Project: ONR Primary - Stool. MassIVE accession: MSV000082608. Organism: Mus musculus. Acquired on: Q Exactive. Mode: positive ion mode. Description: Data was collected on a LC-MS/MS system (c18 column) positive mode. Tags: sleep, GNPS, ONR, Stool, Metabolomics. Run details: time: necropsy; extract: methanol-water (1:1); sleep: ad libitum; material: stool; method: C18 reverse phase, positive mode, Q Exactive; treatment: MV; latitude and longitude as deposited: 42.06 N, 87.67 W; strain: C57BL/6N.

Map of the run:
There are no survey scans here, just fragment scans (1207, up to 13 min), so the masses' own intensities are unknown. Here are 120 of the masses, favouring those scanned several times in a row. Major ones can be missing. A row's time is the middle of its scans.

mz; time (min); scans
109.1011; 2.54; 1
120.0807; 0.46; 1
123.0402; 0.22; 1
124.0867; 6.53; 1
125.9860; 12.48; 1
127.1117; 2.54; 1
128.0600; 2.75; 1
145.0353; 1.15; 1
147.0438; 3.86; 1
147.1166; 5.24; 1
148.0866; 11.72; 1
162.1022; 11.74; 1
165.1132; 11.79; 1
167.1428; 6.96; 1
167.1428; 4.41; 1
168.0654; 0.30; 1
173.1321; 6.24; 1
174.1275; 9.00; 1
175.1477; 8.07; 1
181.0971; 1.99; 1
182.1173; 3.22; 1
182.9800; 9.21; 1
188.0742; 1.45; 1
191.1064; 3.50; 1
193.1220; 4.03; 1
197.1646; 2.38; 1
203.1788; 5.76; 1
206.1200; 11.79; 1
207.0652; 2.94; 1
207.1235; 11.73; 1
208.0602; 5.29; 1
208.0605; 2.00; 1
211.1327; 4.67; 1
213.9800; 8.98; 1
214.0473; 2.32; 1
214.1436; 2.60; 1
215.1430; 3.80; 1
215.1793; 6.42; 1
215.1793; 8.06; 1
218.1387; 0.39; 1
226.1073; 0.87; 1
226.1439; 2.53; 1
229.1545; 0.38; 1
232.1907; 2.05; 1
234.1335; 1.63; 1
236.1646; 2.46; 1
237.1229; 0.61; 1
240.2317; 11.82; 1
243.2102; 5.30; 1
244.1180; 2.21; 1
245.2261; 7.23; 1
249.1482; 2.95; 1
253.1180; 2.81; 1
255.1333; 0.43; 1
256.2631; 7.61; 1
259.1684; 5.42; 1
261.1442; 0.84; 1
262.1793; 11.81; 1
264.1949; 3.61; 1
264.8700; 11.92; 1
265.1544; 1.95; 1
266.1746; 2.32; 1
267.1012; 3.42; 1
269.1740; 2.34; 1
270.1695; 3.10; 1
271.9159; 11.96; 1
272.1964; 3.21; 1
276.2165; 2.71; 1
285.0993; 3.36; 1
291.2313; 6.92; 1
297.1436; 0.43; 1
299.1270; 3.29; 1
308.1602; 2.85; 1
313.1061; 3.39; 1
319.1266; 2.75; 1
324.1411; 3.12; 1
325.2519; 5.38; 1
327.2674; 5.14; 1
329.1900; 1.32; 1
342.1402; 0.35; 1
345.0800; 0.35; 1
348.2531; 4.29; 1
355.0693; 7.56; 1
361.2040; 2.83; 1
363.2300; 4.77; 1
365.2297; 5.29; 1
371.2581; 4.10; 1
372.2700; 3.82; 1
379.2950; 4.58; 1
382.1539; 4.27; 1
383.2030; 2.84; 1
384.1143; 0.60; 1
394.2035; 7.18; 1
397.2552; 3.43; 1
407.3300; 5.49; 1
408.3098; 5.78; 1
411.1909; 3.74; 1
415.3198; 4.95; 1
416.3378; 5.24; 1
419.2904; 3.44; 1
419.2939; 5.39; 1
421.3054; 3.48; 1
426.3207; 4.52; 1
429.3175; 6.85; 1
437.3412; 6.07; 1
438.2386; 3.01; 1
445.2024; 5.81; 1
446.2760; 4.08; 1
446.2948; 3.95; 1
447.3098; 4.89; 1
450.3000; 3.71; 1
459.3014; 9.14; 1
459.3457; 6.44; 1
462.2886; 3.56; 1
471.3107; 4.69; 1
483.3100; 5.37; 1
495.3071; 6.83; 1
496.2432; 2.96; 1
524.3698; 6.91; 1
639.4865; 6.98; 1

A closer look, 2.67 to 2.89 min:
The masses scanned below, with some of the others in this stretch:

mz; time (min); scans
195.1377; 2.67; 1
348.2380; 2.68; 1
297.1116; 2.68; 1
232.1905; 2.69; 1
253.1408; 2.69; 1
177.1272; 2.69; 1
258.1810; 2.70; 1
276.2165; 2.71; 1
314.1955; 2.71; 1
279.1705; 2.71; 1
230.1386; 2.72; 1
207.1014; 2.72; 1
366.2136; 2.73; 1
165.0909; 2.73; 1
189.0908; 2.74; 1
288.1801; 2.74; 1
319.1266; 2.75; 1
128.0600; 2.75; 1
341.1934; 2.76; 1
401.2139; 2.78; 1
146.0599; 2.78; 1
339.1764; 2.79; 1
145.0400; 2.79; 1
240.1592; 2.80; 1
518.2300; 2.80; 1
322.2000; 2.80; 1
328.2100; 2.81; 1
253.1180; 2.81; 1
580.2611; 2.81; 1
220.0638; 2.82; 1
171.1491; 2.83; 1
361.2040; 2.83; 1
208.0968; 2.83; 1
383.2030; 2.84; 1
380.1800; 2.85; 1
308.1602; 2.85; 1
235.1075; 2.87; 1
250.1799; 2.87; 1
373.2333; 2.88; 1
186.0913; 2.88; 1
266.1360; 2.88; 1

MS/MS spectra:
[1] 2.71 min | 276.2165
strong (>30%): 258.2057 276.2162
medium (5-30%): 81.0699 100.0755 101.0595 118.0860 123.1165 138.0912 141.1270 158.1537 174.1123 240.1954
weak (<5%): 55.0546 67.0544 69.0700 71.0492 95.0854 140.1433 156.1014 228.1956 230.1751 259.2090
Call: Ion C14H30NO4+, likely [M+H]+ of C14H29NO4; structure open.
Annotated peaks:
- m/z 55.0546 C4H7+
- m/z 67.0544 C5H7+
- m/z 69.0700 C5H9+
- m/z 71.0492 C4H7O+
- m/z 81.0699 C6H9+
- m/z 95.0854 C7H11+
- m/z 100.0755 C5H10NO+
- m/z 101.0595 C5H9O2+
- m/z 118.0860 C5H12NO2+
- m/z 123.1165 C9H15+
- m/z 138.0912 C8H12NO+
- m/z 140.1433 C9H18N+
- m/z 141.1270 C9H17O+
- m/z 158.1537 C9H20NO+
- m/z 174.1123 C8H16NO3+
- m/z 228.1956 C13H26NO2+ loss of CH4O2
- m/z 230.1751 C12H24NO3+ loss of C2H6O
- m/z 240.1954 C14H26NO2+ loss of 2 H2O
- m/z 258.2057 C14H28NO3+ loss of H2O
- m/z 276.2162 precursor

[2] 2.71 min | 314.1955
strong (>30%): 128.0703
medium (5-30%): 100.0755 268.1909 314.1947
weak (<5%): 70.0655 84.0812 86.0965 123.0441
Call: Composition C16H28NO5+; not identified further.
Annotated peaks:
- m/z 100.0755 C5H10NO+
- m/z 128.0703 C6H10NO2+
- m/z 268.1909 C15H26NO3+ loss of CH2O2
- m/z 314.1947 precursor

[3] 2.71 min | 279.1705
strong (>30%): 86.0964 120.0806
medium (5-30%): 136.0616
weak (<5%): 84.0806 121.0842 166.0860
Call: [M+H]+, C15H22N2O3, CC(C)CC(NC(=O)C(N)Cc1ccccc1)C(=O)O, H-Phe-Leu-OH [level 2] Ambiguous: Phenylalanylisoleucine (CCC(C)C(NC(=O)C(N)Cc1ccccc1)C(=O)O) fits too.
Annotated peaks:
- m/z 84.0806 C5H10N+
- m/z 86.0964 C5H12N+
- m/z 120.0806 C8H10N+

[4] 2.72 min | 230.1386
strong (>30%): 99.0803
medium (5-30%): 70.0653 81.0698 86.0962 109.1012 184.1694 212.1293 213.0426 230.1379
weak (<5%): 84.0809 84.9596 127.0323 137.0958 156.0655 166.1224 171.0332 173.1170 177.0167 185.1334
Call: Composition C11H20NO4+; not identified further.
Annotated peaks:
- m/z 70.0653 C4H8N+
- m/z 81.0698 C6H9+
- m/z 86.0962 C5H12N+
- m/z 99.0803 C6H11O+
- m/z 109.1012 C8H13+
- m/z 166.1224 C10H16NO+ loss of CH2O2 + H2O
- m/z 230.1379 precursor

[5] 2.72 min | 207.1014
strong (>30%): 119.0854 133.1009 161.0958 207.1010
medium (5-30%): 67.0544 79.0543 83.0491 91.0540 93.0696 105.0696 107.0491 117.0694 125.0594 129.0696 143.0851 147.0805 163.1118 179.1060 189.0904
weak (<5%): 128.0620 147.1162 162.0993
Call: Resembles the [M+H]+ spectrum of 2-Methyl-3-methoxy-4-phenylbutyric acid (COC(Cc1ccccc1)C(C)C(=O)O, m/z 209.1172); the precursor differs by -H2. So [M+H]+ of C12H14O3. The formula is firmer than the structure.
Annotated peaks:
- m/z 67.0544 C5H7+
- m/z 79.0543 C6H7+
- m/z 83.0491 C5H7O+
- m/z 91.0540 C7H7+
- m/z 93.0696 C7H9+
- m/z 105.0696 C8H9+
- m/z 107.0491 C7H7O+
- m/z 117.0694 C9H9+ loss of C3H6O3
- m/z 119.0854 C9H11+ loss of C3H4O3
- m/z 129.0696 C10H9+ loss of C2H6O3
- m/z 133.1009 C10H13+ loss of C2H2O3
- m/z 143.0851 C11H11+ loss of CH2O2 + H2O
- m/z 147.0805 C10H11O+ loss of C2H4O2
- m/z 161.0958 C11H13O+ loss of CH2O2
- m/z 163.1118 C11H15O+ loss of CO2
- m/z 179.1060 C11H15O2+ loss of CO
- m/z 189.0904 C12H13O2+ loss of H2O
- m/z 207.1010 precursor

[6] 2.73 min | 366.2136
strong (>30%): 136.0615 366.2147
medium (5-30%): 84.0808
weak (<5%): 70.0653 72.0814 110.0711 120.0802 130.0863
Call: Formula candidates: C17H28N5O4+ 0.12. Fragments with one fitting formula: 136.0615 C5H6N5+, 84.0808 C5H10N+.

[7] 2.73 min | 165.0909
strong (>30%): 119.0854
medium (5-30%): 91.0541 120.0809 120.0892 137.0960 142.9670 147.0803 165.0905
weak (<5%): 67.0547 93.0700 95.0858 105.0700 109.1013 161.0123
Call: Composition C10H13O2+; not identified further.
Annotated peaks:
- m/z 91.0541 C7H7+ loss of C3H6O2
- m/z 119.0854 C9H11+ loss of CH2O2
- m/z 137.0960 C9H13O+ loss of CO
- m/z 147.0803 C10H11O+ loss of H2O
- m/z 165.0905 precursor

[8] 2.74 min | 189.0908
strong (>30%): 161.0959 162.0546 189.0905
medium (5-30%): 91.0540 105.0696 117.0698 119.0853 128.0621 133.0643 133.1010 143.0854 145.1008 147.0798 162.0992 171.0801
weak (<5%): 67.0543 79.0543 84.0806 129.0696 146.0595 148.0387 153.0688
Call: Comes out with scan 5, and together they fit one molecule, C12H14O3, as [M+H]+ there and [M+H-H2O]+ here. So this ion is probably C12H13O2+.
Chance of each structure for C12H14O3 [M+H-H2O]+:
- 7-(5-oxocyclopenten-1-yl)hept-5-ynoic acid, O=C(O)CCCC#CCC1=CCCC1=O (0.07)
- 9-butylidene-8,10-dioxatricyclo[4.3.1.01,6]dec-4-en-7-one, CCCC=C1OC(=O)C23C=CCCC12O3 (0.03)
- other (0.90)
Annotated peaks:
- m/z 67.0543 C5H7+
- m/z 91.0540 C7H7+ loss of C5H6O2
- m/z 105.0696 C8H9+ loss of C4H4O2
- m/z 117.0698 C9H9+ loss of C3H4O2
- m/z 119.0853 C9H11+ loss of C3H2O2
- m/z 133.0643 C9H9O+ loss of C3H4O
- m/z 133.1010 C10H13+ loss of C2O2
- m/z 143.0854 C11H11+ loss of CH2O2
- m/z 145.1008 C11H13+ loss of CO2
- m/z 147.0798 C10H11O+ loss of C2H2O
- m/z 161.0959 C11H13O+ loss of CO
- m/z 171.0801 C12H11O+ loss of H2O
- m/z 189.0905 precursor

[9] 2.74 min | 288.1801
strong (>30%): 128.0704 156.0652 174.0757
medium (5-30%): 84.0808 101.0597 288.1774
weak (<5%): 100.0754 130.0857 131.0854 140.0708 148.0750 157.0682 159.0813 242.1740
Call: Ion C14H26NO5+, likely [M+H]+ of C14H25NO5; structure open. Likely class: Carboxylic acids and derivatives.
Annotated peaks:
- m/z 84.0808 C5H10N+
- m/z 101.0597 C5H9O2+
- m/z 128.0704 C6H10NO2+
- m/z 156.0652 C7H10NO3+
- m/z 174.0757 C7H12NO4+
- m/z 288.1774 precursor

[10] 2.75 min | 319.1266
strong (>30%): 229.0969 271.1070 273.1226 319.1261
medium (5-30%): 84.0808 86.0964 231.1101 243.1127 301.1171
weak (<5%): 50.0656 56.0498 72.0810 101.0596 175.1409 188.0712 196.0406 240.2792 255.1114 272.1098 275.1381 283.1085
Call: Formula candidates: C16H19N2O5+ 0.74. If right, neutral C16H18N2O5, [M+H]+. Assuming C16H19N2O5+: fragment formulas: 301.1171 C16H17N2O4+, 283.1085 C16H15N2O3+, 275.1381 C15H19N2O3+, 273.1226 C15H17N2O3+, 271.1070 C15H15N2O3+, 255.1114 C15H15N2O2+, 243.1127 C14H15N2O2+, 229.0969 C13H13N2O2+, 188.0712 C11H10NO2+, 101.0596 C5H9O2+, 86.0964 C5H12N+, 84.0808 C5H10N+, 72.0810 C4H10N+, 56.0498 C3H6N+. Mass differences fit H2O to 301.1171, CH2O2 to 273.1226.

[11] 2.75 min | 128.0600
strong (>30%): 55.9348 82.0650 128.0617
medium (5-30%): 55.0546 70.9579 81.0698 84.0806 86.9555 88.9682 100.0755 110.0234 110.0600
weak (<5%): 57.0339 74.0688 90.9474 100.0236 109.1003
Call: Fragments with one fitting formula: 55.0546 C4H7+.

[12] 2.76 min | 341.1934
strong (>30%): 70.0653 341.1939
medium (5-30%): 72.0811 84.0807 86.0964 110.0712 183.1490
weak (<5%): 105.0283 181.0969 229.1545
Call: Fragments with one fitting formula: 110.0712 C5H8N3+, 86.0964 C5H12N+, 84.0807 C5H10N+, 72.0811 C4H10N+, 70.0653 C4H8N+.

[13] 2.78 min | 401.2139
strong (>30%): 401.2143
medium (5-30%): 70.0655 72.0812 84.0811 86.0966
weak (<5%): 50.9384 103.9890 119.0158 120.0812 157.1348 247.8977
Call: Fragments with one fitting formula: 120.0812 C8H10N+, 86.0966 C5H12N+, 84.0811 C5H10N+, 72.0812 C4H10N+, 70.0655 C4H8N+.

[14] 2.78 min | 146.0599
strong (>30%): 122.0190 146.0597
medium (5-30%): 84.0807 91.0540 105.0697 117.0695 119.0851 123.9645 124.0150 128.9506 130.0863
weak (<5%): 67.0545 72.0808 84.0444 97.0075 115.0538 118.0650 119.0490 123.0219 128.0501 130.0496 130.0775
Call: Composition C9H8NO+; not identified further.

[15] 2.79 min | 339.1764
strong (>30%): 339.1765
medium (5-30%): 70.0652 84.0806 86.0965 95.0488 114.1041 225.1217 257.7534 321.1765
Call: Tentatively CNC(C(=O)OCCOCn1cnc2c(=O)[nH]c(N)nc21)C(C)C (C14H22N6O4, [M+H]+).
Chance of each structure for C14H22N6O4 [M+H]+:
- CNC(C(=O)OCCOCn1cnc2c(=O)[nH]c(N)nc21)C(C)C (0.63)
- other (0.37)
Annotated peaks:
- m/z 70.0652 C4H8N+
- m/z 84.0806 C5H10N+
- m/z 86.0965 C5H12N+
- m/z 95.0488 C6H7O+
- m/z 225.1217 C9H15N5O2+•
- m/z 339.1765 precursor

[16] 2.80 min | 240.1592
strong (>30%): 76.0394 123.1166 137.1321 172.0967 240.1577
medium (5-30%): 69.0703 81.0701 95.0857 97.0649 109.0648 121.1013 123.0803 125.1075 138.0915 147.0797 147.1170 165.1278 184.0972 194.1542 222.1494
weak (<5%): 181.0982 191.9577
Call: Ion C13H22NO3+, likely [M+H]+ of C13H21NO3; structure open.
Chance of each structure for C13H21NO3 [M+H]+:
- CC(C)=CCCC(C)=CCC(=O)NCC(=O)O (in silico) (0.10)
- C=C(C)C(CC=C(C)C)CC(=O)NCC(=O)O (in silico) (0.04)
- other (0.86)
Annotated peaks:
- m/z 69.0703 C5H9+
- m/z 76.0394 C2H6NO2+
- m/z 81.0701 C6H9+
- m/z 95.0857 C7H11+
- m/z 97.0649 C6H9O+
- m/z 109.0648 C7H9O+
- m/z 121.1013 C9H13+
- m/z 123.0803 C8H11O+
- m/z 123.1166 C9H15+
- m/z 137.1321 C10H17+
- m/z 138.0915 C8H12NO+
- m/z 147.0797 C10H11O+
- m/z 147.1170 C11H15+ loss of C2H7NO3
- m/z 165.1278 C11H17O+ loss of C2H5NO2
- m/z 172.0967 C8H14NO3+ loss of C5H8
- m/z 184.0972 C9H14NO3+ loss of C4H8
- m/z 194.1542 C12H20NO+ loss of CH2O2
- m/z 222.1494 C13H20NO2+ loss of H2O
- m/z 240.1577 precursor

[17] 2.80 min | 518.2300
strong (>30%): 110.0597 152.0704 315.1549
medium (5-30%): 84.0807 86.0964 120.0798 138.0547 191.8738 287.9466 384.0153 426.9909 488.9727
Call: Formula candidates: C27H37NO7P+ 0.33. Fragments with one fitting formula: 152.0704 C8H10NO2+, 138.0547 C7H8NO2+, 120.0798 C8H10N+, 86.0964 C5H12N+, 84.0807 C5H10N+.

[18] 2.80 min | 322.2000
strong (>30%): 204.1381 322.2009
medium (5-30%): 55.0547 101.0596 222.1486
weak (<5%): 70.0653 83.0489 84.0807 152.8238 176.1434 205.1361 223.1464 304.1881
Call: Composition C18H28NO4+; not identified further.
Annotated peaks:
- m/z 55.0547 C4H7+
- m/z 83.0489 C5H7O+
- m/z 101.0596 C5H9O2+
- m/z 176.1434 C12H18N+
- m/z 204.1381 C13H18NO+
- m/z 222.1486 C13H20NO2+
- m/z 322.2009 precursor

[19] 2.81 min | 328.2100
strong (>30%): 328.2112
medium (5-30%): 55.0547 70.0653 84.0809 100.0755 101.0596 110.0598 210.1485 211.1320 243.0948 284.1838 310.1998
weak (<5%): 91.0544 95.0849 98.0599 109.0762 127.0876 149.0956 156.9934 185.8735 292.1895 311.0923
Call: Tentative composition C17H30NO5+. This scan alone may not settle the call.
Annotated peaks:
- m/z 55.0547 C4H7+
- m/z 70.0653 C4H8N+
- m/z 84.0809 C5H10N+
- m/z 91.0544 C7H7+
- m/z 95.0849 C7H11+
- m/z 98.0599 C5H8NO+
- m/z 100.0755 C5H10NO+
- m/z 101.0596 C5H9O2+
- m/z 110.0598 C6H8NO+
- m/z 149.0956 C10H13O+
- m/z 210.1485 C12H20NO2+
- m/z 211.1320 C12H19O3+
- m/z 292.1895 C17H26NO3+ loss of 2 H2O
- m/z 310.1998 C17H28NO4+ loss of H2O
- m/z 328.2112 precursor

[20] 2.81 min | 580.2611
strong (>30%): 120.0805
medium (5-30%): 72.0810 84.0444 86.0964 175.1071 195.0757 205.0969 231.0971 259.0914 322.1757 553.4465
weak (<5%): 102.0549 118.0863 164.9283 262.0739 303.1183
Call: Formula candidates: C29H39N3NaO8+ 0.20. Fragments with one fitting formula: 120.0805 C8H10N+, 86.0964 C5H12N+, 84.0444 C4H6NO+, 72.0810 C4H10N+.

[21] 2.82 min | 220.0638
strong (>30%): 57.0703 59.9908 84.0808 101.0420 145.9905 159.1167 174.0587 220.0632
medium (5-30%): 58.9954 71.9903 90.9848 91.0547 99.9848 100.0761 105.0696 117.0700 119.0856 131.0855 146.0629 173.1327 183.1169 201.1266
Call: Ion C8H14NO4S+, likely [M+H]+ of C8H13NO4S; structure open. This scan alone may not settle the call.
Annotated peaks:
- m/z 57.0703 C4H9+
- m/z 58.9954 C2H3S+
- m/z 59.9908 CH2NS+
- m/z 71.9903 C2H2NS+
- m/z 84.0808 C5H10N+
- m/z 90.9848 C2H3O2S+
- m/z 91.0547 C7H7+
- m/z 99.9848 C3H2NOS+
- m/z 100.0761 C5H10NO+
- m/z 101.0420 C5H9S+
- m/z 105.0696 C8H9+
- m/z 145.9905 C4H4NO3S+ loss of C4H10O
- m/z 146.0629 C6H12NOS+ loss of C2H2O3
- m/z 174.0587 C7H12NO2S+ loss of CH2O2
- m/z 220.0632 precursor

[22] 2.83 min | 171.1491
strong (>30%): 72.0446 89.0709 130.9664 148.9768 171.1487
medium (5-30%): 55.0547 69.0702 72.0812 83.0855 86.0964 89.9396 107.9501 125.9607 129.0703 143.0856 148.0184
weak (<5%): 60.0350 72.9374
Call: Tentatively 3-Cyclohexyl-1,1-dimethylurea, CN(C)C(=O)NC1CCCCC1 (C9H18N2O, [M+H]+).
Chance of each structure for C9H18N2O [M+H]+:
- 3-Cyclohexyl-1,1-dimethylurea, CN(C)C(=O)NC1CCCCC1 (0.59)
- other (0.41)
Annotated peaks:
- m/z 55.0547 C4H7+
- m/z 69.0702 C5H9+
- m/z 72.0446 C3H6NO+ loss of C6H13N
- m/z 72.0812 C4H10N+ loss of C5H9NO
- m/z 83.0855 C6H11+ loss of C3H8N2O
- m/z 86.0964 C5H12N+ loss of C4H7NO
- m/z 89.0709 C3H9N2O+ loss of C6H10
- m/z 171.1487 precursor

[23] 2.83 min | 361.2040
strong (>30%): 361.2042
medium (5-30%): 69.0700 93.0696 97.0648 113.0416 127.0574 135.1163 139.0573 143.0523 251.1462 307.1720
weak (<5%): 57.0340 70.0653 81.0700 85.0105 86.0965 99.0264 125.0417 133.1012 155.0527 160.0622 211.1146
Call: Mass differences fit 3 H2O to 307.1720. Fragments with one fitting formula: 135.1163 C10H15+, 133.1012 C10H13+, 97.0648 C6H9O+, 93.0696 C7H9+, 86.0965 C5H12N+, 81.0700 C6H9+, 70.0653 C4H8N+, 69.0700 C5H9+, 57.0340 C3H5O+.

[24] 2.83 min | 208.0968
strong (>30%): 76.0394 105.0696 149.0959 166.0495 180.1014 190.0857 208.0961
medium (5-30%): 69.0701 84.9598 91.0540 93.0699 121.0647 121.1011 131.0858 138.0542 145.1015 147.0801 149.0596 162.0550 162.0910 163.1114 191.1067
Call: Composition C11H14NO3+; not identified further.
Chance of each structure for C11H13NO3 [M+H]+:
- Phenylpropionylglycine, O=C(O)CNC(=O)CCc1ccccc1 (0.10)
- Cc1ccc(CC(=O)NCC(=O)O)cc1 (0.07)
- other (0.83)
Annotated peaks:
- m/z 69.0701 C5H9+
- m/z 76.0394 C2H6NO2+
- m/z 91.0540 C7H7+
- m/z 93.0699 C7H9+
- m/z 105.0696 C8H9+
- m/z 121.0647 C8H9O+ loss of C3H5NO2
- m/z 121.1011 C9H13+ loss of C2HNO3
- m/z 131.0858 C10H11+ loss of CH3NO3
- m/z 138.0542 C7H8NO2+ loss of C4H6O
- m/z 147.0801 C10H11O+ loss of CH3NO2
- m/z 149.0596 C9H9O2+ loss of C2H5NO
- m/z 149.0959 C10H13O+ loss of CHNO2
- m/z 162.0550 C9H8NO2+ loss of C2H6O
- m/z 162.0910 C10H12NO+ loss of CH2O2
- m/z 166.0495 C8H8NO3+ loss of C3H6
- m/z 180.1014 C10H14NO2+ loss of CO
- m/z 190.0857 C11H12NO2+ loss of H2O
- m/z 208.0961 precursor

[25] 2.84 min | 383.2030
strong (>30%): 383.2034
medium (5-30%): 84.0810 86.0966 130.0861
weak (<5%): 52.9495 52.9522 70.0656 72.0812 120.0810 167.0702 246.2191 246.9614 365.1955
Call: Formula candidates: C15H31N2O9+ 0.14. Fragments with one fitting formula: 130.0861 C6H12NO2+, 120.0810 C8H10N+, 86.0966 C5H12N+, 84.0810 C5H10N+, 72.0812 C4H10N+, 70.0656 C4H8N+.

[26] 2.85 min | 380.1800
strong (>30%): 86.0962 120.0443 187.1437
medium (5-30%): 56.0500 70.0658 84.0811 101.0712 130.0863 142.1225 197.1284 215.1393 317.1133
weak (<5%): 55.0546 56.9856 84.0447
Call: Tentative composition C18H26N3O6+.
Annotated peaks:
- m/z 56.0500 C3H6N+
- m/z 70.0658 C4H8N+
- m/z 84.0447 C4H6NO+
- m/z 84.0811 C5H10N+
- m/z 86.0962 C5H12N+
- m/z 101.0712 C4H9N2O+
- m/z 120.0443 C7H6NO+
- m/z 130.0863 C6H12NO2+
- m/z 142.1225 C8H16NO+
- m/z 187.1437 C9H19N2O2+
- m/z 197.1284 C10H17N2O2+
- m/z 215.1393 C10H19N2O3+
- m/z 317.1133 C16H17N2O5+

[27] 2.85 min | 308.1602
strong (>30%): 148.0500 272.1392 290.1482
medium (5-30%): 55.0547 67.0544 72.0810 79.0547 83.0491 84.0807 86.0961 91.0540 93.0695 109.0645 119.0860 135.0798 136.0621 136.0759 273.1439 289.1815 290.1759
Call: Ion C15H22N3O4+, likely [M+H]+ of C15H21N3O4; structure open. This scan alone may not settle the call.
Annotated peaks:
- m/z 55.0547 C4H7+
- m/z 67.0544 C5H7+
- m/z 72.0810 C4H10N+
- m/z 79.0547 C6H7+
- m/z 83.0491 C5H7O+
- m/z 84.0807 C5H10N+
- m/z 86.0961 C5H12N+
- m/z 91.0540 C7H7+
- m/z 93.0695 C7H9+
- m/z 109.0645 C7H9O+
- m/z 119.0860 C9H11+
- m/z 135.0798 C9H11O+
- m/z 136.0621 C7H8N2O+•
- m/z 136.0759 C8H10NO+
- m/z 148.0500 C7H6N3O+
- m/z 272.1392 C15H18N3O2+ loss of 2 H2O
- m/z 290.1482 C15H20N3O3+ loss of H2O

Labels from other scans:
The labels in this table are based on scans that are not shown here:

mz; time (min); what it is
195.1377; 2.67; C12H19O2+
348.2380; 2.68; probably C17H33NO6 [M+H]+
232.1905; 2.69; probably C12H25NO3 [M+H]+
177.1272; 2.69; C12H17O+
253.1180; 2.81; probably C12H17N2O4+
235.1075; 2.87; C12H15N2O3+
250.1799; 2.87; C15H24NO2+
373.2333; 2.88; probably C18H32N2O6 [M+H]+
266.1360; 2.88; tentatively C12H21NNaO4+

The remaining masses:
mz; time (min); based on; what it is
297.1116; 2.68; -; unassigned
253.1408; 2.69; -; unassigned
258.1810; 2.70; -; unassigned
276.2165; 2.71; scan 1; probably C14H29NO4 [M+H]+
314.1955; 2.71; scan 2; C16H28NO5+
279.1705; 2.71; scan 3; putatively H-Phe-Leu-OH or an isomer, C15H22N2O3 [M+H]+
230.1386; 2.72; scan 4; C11H20NO4+
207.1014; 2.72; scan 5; probably C12H14O3 [M+H]+
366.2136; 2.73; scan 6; unassigned
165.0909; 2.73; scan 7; C10H13O2+
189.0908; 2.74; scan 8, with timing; probably [M+H-H2O]+ of the molecule that gives 207.1014 (C12H14O3)
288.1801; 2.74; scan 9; probably C14H25NO5 [M+H]+
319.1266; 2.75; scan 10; unassigned
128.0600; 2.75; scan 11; unassigned
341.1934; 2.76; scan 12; unassigned
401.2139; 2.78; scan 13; unassigned
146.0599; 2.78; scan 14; probably C9H8NO+
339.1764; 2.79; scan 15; tentatively CNC(C(=O)OCCOCn1cnc2c(=O)[nH]c(N)nc21)C(C)C, C14H22N6O4 [M+H]+
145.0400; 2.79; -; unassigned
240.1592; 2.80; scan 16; probably C13H21NO3 [M+H]+
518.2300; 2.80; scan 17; unassigned
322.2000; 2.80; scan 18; C18H28NO4+
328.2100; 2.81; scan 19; tentatively C17H30NO5+
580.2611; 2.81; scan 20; unassigned
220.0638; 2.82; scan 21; probably C8H13NO4S [M+H]+
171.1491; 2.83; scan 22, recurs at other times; tentatively 3-Cyclohexyl-1,1-dimethylurea, C9H18N2O [M+H]+ (perhaps background, or a peak's tail)
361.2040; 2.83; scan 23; unassigned
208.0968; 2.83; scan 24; C11H14NO3+
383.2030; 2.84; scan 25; unassigned
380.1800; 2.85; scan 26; tentatively C18H26N3O6+
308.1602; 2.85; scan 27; probably C15H21N3O4 [M+H]+
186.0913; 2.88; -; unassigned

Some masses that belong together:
- At 2.72 min, 2 masses probably come from one molecule, C12H14O3: 207.1014 [M+H]+ and 189.0908 [M+H-H2O]+.